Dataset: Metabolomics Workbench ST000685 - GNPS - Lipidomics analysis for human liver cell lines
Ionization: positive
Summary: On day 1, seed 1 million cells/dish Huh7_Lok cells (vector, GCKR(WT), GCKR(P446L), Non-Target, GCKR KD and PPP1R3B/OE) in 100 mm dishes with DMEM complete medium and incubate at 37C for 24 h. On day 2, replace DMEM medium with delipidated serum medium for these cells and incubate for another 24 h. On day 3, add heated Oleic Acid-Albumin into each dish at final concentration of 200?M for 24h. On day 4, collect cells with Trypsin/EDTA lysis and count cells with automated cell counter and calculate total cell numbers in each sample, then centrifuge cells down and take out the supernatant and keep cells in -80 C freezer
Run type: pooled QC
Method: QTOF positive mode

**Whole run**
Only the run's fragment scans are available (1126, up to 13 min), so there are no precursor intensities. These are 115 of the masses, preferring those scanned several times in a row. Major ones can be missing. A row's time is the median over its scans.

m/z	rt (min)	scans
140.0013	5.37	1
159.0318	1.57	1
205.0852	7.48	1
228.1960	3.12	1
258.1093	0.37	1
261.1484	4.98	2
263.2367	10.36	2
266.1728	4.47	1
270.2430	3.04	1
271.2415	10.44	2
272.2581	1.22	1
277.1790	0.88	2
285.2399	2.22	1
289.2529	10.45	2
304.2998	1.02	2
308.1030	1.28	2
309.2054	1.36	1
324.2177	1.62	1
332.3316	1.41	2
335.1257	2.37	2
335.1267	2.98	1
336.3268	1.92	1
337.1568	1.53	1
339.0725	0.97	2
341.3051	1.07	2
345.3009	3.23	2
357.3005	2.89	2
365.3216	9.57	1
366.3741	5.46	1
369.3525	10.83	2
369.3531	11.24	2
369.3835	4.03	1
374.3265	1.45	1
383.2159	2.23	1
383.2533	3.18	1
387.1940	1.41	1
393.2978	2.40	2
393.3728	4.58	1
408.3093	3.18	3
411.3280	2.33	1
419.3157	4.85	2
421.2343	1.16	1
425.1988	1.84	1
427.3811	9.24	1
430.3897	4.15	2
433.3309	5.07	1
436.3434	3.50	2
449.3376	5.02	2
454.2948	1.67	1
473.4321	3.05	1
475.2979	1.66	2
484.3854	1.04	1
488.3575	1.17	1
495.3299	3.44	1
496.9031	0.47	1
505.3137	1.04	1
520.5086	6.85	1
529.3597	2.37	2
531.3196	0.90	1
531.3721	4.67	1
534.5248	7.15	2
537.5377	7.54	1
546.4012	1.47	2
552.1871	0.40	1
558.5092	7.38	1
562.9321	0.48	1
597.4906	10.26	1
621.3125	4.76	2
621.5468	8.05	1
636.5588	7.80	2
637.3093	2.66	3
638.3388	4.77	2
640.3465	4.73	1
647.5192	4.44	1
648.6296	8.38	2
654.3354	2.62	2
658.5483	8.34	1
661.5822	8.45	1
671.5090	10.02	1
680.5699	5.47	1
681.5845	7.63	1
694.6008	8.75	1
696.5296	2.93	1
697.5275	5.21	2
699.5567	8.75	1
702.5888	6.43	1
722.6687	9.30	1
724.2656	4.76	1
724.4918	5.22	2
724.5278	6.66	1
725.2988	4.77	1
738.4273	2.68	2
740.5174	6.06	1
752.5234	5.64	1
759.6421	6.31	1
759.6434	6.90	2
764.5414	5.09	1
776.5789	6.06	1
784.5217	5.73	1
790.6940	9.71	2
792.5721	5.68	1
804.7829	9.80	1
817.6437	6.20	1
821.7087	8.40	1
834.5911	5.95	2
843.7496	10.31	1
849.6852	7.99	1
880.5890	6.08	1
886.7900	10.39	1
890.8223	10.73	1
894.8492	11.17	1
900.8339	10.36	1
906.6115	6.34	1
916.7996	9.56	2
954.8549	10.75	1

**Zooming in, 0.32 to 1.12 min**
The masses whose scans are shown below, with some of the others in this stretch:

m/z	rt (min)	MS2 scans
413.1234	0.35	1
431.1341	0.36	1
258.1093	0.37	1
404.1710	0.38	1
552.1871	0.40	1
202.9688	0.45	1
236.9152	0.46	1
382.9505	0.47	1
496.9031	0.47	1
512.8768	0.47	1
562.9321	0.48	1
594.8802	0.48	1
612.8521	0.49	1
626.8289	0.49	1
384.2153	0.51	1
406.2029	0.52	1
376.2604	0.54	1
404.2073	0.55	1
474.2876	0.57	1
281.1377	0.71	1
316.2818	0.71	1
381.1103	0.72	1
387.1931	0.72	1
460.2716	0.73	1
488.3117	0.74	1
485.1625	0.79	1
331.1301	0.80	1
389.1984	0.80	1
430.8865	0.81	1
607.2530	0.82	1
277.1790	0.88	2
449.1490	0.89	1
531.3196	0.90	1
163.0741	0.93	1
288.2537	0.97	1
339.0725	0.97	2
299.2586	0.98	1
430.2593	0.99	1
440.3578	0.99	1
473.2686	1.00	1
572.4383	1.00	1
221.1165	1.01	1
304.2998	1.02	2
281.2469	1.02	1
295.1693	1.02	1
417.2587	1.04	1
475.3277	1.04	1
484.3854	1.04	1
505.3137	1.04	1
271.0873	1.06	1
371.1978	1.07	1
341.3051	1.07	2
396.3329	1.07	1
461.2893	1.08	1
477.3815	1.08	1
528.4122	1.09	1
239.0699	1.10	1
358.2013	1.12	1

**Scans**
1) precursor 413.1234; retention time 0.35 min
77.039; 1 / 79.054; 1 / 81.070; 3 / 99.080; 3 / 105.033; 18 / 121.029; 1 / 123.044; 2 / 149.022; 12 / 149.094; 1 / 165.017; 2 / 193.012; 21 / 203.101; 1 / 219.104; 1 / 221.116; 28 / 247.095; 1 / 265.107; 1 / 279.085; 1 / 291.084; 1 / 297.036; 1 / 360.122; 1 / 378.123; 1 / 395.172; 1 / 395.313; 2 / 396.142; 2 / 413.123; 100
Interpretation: Tentative composition C22H21O8+. This ion alone may not settle the call.
Assigned peaks:
  77.039 C6H5+
  81.070 C6H9+
  99.080 C6H11O+
  105.033 C7H5O+
  123.044 C7H7O2+
  149.022 C8H5O3+
  165.017 C8H5O4+
  193.012 C9H5O5+
  247.095 C14H15O4+
  413.123 C22H21O8+ precursor

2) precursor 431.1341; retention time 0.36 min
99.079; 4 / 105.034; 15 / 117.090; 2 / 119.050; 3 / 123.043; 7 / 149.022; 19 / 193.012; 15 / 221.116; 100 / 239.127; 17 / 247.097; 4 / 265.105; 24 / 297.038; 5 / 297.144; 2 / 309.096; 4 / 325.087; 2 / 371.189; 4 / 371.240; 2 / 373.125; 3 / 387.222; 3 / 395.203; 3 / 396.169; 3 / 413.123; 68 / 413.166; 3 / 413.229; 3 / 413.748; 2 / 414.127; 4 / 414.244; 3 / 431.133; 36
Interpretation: Likely formula C22H22O9 ([M+H]+, ion C22H23O9+). Class: Benzene and substituted derivatives.
Assigned peaks:
  105.034 C7H5O+
  123.043 C7H7O2+
  149.022 C8H5O3+
  193.012 C9H5O5+
  221.116 C13H17O3+
  247.097 C14H15O4+
  265.105 C14H17O5+
  297.038 C16H9O6+
  309.096 C15H17O7+
  413.123 C22H21O8+ loss of H2O
  431.133 C22H23O9+ precursor

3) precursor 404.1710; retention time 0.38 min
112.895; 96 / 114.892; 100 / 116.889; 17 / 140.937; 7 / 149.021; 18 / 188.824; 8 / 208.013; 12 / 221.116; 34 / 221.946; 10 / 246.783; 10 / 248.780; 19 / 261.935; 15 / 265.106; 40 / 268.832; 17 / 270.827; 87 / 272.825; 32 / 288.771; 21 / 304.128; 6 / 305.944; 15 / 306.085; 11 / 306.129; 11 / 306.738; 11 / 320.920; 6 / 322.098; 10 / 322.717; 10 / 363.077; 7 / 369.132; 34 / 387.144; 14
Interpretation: Neutral losses: NH3 to 387.144, H2O + NH3 to 369.132.

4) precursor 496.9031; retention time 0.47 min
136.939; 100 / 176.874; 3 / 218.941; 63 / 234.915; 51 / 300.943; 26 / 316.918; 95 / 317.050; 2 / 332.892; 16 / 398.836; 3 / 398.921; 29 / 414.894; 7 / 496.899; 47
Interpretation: Likely inorganic or metal-containing ion.

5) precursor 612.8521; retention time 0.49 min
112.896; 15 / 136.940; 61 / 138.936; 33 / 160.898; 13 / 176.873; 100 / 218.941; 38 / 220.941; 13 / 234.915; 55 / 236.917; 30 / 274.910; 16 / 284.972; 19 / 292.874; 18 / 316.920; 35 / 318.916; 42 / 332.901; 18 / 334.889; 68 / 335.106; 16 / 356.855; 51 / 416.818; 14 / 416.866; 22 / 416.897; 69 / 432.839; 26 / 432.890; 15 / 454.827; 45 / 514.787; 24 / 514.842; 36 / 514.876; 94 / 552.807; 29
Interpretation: Likely inorganic or metal-containing ion.

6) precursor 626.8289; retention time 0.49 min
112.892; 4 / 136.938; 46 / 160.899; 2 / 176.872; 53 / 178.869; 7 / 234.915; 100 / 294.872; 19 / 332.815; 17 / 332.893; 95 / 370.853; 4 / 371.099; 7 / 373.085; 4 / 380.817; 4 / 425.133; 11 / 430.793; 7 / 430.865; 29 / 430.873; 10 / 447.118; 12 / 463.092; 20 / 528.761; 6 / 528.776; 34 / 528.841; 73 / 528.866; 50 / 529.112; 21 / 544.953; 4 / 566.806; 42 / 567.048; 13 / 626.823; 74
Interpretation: Likely inorganic or metal-containing ion.

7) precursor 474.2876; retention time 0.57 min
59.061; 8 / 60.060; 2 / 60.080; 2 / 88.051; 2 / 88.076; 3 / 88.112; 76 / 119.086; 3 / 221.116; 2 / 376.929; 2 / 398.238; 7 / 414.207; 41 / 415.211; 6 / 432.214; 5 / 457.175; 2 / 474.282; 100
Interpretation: Fragments with one fitting formula: 88.112 C5H14N+, 59.061 C2H7N2+.

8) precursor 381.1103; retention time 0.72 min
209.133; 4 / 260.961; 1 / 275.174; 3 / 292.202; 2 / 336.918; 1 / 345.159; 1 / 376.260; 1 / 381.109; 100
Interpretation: The ion is C20H22KO5+. This ion alone may not settle the call.

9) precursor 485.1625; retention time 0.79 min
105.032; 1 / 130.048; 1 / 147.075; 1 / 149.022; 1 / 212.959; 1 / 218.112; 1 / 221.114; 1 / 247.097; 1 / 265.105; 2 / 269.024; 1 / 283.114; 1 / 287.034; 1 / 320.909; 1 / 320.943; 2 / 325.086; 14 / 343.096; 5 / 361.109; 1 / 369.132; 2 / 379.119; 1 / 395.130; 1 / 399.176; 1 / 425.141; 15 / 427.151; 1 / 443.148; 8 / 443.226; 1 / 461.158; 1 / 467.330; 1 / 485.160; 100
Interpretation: Neutral losses: C2H2O to 443.148, C2H4O2 to 425.141. Fragments with one fitting formula: 147.075 C5H11N2O3+.

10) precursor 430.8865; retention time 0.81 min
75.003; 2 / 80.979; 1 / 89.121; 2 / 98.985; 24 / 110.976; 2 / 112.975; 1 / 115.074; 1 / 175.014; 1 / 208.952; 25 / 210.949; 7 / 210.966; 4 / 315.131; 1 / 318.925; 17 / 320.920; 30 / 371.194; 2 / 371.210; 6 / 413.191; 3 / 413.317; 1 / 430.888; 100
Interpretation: Likely inorganic or metal-containing ion.

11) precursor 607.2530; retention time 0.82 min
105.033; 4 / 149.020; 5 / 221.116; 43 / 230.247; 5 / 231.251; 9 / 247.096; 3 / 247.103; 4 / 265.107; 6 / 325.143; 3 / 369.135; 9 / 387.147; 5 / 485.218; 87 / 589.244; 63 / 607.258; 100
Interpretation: Unknown.

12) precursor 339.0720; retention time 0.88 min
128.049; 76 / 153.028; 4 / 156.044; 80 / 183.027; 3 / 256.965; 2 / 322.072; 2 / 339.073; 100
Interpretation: [M+H]+ of C16H10N4O5; best candidate, uncertain: 1-[(2,4-dinitrophenyl)diazenyl]naphthalen-2-ol, O=[N+]([O-])c1ccc(N=Nc2c(O)ccc3ccccc23)c([N+](=O)[O-])c1. Class: Naphthalenes.
Possible structures for C16H10N4O5 [M+H]+ (probability):
  1-[(2,4-dinitrophenyl)diazenyl]naphthalen-2-ol, O=[N+]([O-])c1ccc(N=Nc2c(O)ccc3ccccc23)c([N+](=O)[O-])c1 (65%)
  2-[(2,4-dinitrophenyl)diazenyl]naphthalen-1-ol, O=[N+]([O-])c1ccc(N=Nc2ccc3ccccc3c2O)c([N+](=O)[O-])c1 (4%)
  1-[(2,6-dinitrophenyl)diazenyl]naphthalen-2-ol, O=[N+]([O-])c1cccc([N+](=O)[O-])c1N=Nc1c(O)ccc2ccccc12 (4%)
  something else (27%)
Assigned peaks:
  128.049 C9H6N+
  153.028 C6H5N2O3+
  156.044 C10H6NO+
  339.073 C16H11N4O5+ precursor

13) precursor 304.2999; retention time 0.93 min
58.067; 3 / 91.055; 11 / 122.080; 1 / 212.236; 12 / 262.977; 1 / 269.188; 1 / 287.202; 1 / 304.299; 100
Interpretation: Benzododecinium, CCCCCCCCCCCC[N+](C)(C)Cc1ccccc1 or a close isomer (C21H38N, [M]+). Class: Benzene and substituted derivatives.
Assigned peaks:
  91.055 C7H7+
  212.236 C14H30N+ loss of C7H8
  304.299 C21H38N+ precursor

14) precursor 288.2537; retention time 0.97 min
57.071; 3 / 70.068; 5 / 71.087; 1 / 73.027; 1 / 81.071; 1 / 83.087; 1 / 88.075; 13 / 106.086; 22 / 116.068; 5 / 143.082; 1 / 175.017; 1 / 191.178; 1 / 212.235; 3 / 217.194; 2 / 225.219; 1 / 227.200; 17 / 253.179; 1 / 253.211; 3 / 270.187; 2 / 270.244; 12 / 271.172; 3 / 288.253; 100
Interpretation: The ion is C16H34NO3+. Class: Fatty Acyls.
Assigned peaks:
  57.071 C4H9+
  73.027 C3H5O2+
  88.075 C4H10NO+
  106.086 C4H12NO2+
  212.235 C14H30N+ loss of C2H4O3
  217.194 C16H25+
  225.219 C15H29O+ loss of CH5NO2
  227.200 C14H27O2+ loss of C2H7NO
  270.244 C16H32NO2+ loss of H2O
  288.253 C16H34NO3+ precursor

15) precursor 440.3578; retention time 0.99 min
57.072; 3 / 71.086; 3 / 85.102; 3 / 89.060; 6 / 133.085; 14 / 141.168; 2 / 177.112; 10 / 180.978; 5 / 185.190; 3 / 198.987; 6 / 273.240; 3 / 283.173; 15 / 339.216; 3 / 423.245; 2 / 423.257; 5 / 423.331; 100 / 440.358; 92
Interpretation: Tentatively CCCCCCCCCCOCCOCCOCCOCCOCCOCCO or a related isomer (C22H46O7, [M+NH4]+). Class: Organooxygen compounds.
Assigned peaks:
  89.060 C4H9O2+
  133.085 C6H13O3+
  177.112 C8H17O4+
  283.173 C12H27O7+
  423.331 C22H47O7+ loss of NH3
  440.358 C22H50NO7+ precursor

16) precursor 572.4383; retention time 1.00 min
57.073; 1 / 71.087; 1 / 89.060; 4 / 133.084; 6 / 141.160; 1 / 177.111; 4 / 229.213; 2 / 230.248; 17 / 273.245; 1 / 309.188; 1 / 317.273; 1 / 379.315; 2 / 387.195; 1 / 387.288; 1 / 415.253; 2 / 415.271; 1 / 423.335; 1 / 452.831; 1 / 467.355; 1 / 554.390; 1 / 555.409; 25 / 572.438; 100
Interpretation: The ion is C28H62NO10+. Class: Organooxygen compounds.
Assigned peaks:
  89.060 C4H9O2+
  133.084 C6H13O3+
  177.111 C8H17O4+
  229.213 C14H29O2+
  230.248 C14H32NO+
  415.253 C18H39O10+
  467.355 C24H51O8+
  555.409 C28H59O10+ loss of NH3
  572.438 C28H62NO10+ precursor

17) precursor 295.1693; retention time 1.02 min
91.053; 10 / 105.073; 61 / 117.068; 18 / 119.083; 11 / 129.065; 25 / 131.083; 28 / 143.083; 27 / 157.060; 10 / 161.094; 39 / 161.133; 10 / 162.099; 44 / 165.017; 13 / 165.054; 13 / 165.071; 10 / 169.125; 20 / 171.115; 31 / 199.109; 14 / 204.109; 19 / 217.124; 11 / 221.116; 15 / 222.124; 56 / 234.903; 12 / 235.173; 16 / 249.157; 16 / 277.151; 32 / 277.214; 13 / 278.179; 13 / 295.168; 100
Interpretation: Tentative composition C20H23O2+.

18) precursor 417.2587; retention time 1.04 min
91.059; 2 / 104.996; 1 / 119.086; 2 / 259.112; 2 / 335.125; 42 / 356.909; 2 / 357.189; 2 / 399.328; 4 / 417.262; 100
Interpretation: Tentative composition C20H42KO6+. This ion alone may not settle the call.

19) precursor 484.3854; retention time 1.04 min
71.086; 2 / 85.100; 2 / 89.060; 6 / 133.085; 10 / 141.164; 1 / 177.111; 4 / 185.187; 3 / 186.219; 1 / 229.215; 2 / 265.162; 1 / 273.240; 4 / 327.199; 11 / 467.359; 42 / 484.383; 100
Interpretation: Tentatively CCCCCCCCCCOCCOCCOCCOCCOCCOCCOCCO or a related isomer (C24H50O8, [M+NH4]+). Class: Organooxygen compounds.
Assigned peaks:
  71.086 C5H11+
  85.100 C6H13+
  89.060 C4H9O2+
  133.085 C6H13O3+
  177.111 C8H17O4+
  229.215 C14H29O2+
  327.199 C14H31O8+
  467.359 C24H51O8+ loss of NH3
  484.383 C24H54NO8+ precursor

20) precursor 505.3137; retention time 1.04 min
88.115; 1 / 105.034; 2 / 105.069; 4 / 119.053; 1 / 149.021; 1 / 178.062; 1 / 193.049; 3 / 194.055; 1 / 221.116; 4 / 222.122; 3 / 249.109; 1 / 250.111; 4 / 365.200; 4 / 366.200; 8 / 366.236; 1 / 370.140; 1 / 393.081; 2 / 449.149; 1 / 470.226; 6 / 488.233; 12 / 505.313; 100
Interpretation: Appears at about the same time as scan 19, and together they fit one molecule, C24H50O8, as [M+NH4]+ there and [M+K]+ here. So this ion is probably C24H50KO8+.

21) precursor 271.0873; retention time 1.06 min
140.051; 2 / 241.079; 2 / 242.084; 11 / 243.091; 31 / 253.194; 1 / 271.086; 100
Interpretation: Likely formula C18H10N2O ([M+H]+, ion C18H11N2O+).
Possible structures (probability):
  Fascaplysin, O=C1c2ccccc2-[n+]2ccc3c([nH]c4ccccc43)c21 as [M]+ (6%)
  O=c1c2cccc3cccc(c32)c2nc3ccccc3n12 as [M+H]+ (5%)
  something else (89%)
Assigned peaks:
  243.091 C17H11N2+ loss of CO
  271.086 C18H11N2O+ precursor

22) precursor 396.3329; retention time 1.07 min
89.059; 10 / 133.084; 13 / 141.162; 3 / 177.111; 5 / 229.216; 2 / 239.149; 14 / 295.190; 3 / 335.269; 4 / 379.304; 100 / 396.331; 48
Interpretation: Tentatively 2-[2-[2-[2-(2-decoxyethoxy)ethoxy]ethoxy]ethoxy]ethanol, CCCCCCCCCCOCCOCCOCCOCCOCCO or a related isomer (C20H42O6, [M+NH4]+). Class: Organooxygen compounds.
Possible structures for C20H42O6 [M+NH4]+ (probability):
  2-[2-[2-[2-(2-decoxyethoxy)ethoxy]ethoxy]ethoxy]ethanol, CCCCCCCCCCOCCOCCOCCOCCOCCO (35%)
  CC(C)CCCCCCCOCCOCCOCCOCCOCCO (11%)
  CCCCCCC(C)CCOCCOCCOCCOCCOCCO (5%)
  CCCCC(C)CCCCOCCOCCOCCOCCOCCO (5%)
  CCCCCCCC(C)COCCOCCOCCOCCOCCO (5%)
  something else (39%)
Assigned peaks:
  89.059 C4H9O2+
  133.084 C6H13O3+
  177.111 C8H17O4+
  239.149 C10H23O6+
  379.304 C20H43O6+ loss of NH3
  396.331 C20H46NO6+ precursor

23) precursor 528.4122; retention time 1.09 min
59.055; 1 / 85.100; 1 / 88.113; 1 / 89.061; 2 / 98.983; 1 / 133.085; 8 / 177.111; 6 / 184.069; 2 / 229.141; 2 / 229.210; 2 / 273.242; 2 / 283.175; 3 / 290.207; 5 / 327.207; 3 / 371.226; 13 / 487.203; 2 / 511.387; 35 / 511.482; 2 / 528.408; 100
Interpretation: Tentatively CCCCCCCCCCOCCOCCOCCOCCOCCOCCOCCOCCO or a related isomer (C26H54O9, [M+NH4]+). Class: Organooxygen compounds.
Assigned peaks:
  89.061 C4H9O2+
  133.085 C6H13O3+
  177.111 C8H17O4+
  229.141 C12H21O4+
  273.242 C16H33O3+
  283.175 C12H27O7+
  371.226 C16H35O9+
  511.387 C26H55O9+ loss of NH3
  528.408 C26H58NO9+ precursor

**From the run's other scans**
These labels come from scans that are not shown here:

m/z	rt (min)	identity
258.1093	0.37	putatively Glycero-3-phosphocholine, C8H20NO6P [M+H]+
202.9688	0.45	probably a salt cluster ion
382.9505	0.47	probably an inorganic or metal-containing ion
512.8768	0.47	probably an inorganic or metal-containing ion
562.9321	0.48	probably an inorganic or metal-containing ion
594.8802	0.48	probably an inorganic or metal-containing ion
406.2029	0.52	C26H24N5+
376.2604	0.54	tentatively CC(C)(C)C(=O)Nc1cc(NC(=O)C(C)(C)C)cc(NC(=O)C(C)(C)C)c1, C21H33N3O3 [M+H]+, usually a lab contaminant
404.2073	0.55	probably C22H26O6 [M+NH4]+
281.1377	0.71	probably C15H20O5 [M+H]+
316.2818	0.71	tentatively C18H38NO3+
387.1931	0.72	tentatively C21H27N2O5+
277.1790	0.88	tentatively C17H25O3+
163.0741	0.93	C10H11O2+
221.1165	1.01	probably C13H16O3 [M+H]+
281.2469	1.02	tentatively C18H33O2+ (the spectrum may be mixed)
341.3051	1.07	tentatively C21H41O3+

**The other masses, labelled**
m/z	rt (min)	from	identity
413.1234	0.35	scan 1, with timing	probably [M+H-H2O]+ of the molecule that gives 431.1341 (C22H22O9)
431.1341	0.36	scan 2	probably C22H22O9 [M+H]+
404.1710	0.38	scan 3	unknown
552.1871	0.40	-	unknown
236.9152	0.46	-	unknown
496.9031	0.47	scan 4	probably an inorganic or metal-containing ion
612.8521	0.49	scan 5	probably an inorganic or metal-containing ion
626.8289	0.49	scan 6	probably an inorganic or metal-containing ion
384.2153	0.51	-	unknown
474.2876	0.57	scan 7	unknown
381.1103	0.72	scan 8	probably C20H22KO5+
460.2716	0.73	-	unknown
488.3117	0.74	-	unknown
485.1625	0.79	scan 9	unknown
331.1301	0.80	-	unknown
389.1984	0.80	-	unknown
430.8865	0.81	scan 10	probably an inorganic or metal-containing ion
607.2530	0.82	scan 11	unknown
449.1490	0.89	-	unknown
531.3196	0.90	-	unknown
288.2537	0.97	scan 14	C16H34NO3+
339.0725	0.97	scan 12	tentatively 1-[(2,4-dinitrophenyl)diazenyl]naphthalen-2-ol, C16H10N4O5 [M+H]+
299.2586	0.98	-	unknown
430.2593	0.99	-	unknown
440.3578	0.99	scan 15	tentatively CCCCCCCCCCOCCOCCOCCOCCOCCOCCO or an isomer, C22H46O7 [M+NH4]+, usually a lab contaminant
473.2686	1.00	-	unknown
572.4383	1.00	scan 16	C28H62NO10+, in a PEG-type series, so probably a contaminant
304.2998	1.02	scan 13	Benzododecinium or an isomer, C21H38N [M]+, usually a lab contaminant
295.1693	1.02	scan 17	tentatively C20H23O2+
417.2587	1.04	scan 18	tentatively C20H42KO6+
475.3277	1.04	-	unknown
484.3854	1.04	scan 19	tentatively CCCCCCCCCCOCCOCCOCCOCCOCCOCCOCCO or an isomer, C24H50O8 [M+NH4]+, usually a lab contaminant
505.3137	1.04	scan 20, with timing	probably [M+K]+ of the molecule that gives 484.3854 (tentatively CCCCCCCCCCOCCOCCOCCOCCOCCOCCOCCO or an isomer), usually a lab contaminant
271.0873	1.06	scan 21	probably C18H10N2O [M+H]+
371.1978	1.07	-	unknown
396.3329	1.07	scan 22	tentatively 2-[2-[2-[2-(2-decoxyethoxy)ethoxy]ethoxy]ethoxy]ethanol or an isomer, C20H42O6 [M+NH4]+, usually a lab contaminant
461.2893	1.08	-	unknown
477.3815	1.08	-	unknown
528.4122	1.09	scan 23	tentatively CCCCCCCCCCOCCOCCOCCOCCOCCOCCOCCOCCO or an isomer, C26H54O9 [M+NH4]+, usually a lab contaminant
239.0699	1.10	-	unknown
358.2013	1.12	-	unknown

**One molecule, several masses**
- At 0.36 min, 2 masses probably come from one molecule, C22H22O9: 431.1341 [M+H]+ and 413.1234 [M+H-H2O]+.
- At 1.04 min, 2 masses probably come from one molecule, tentatively CCCCCCCCCCOCCOCCOCCOCCOCCOCCOCCO or an isomer (C24H50O8), usually a lab contaminant: 484.3854 [M+NH4]+ and 505.3137 [M+K]+.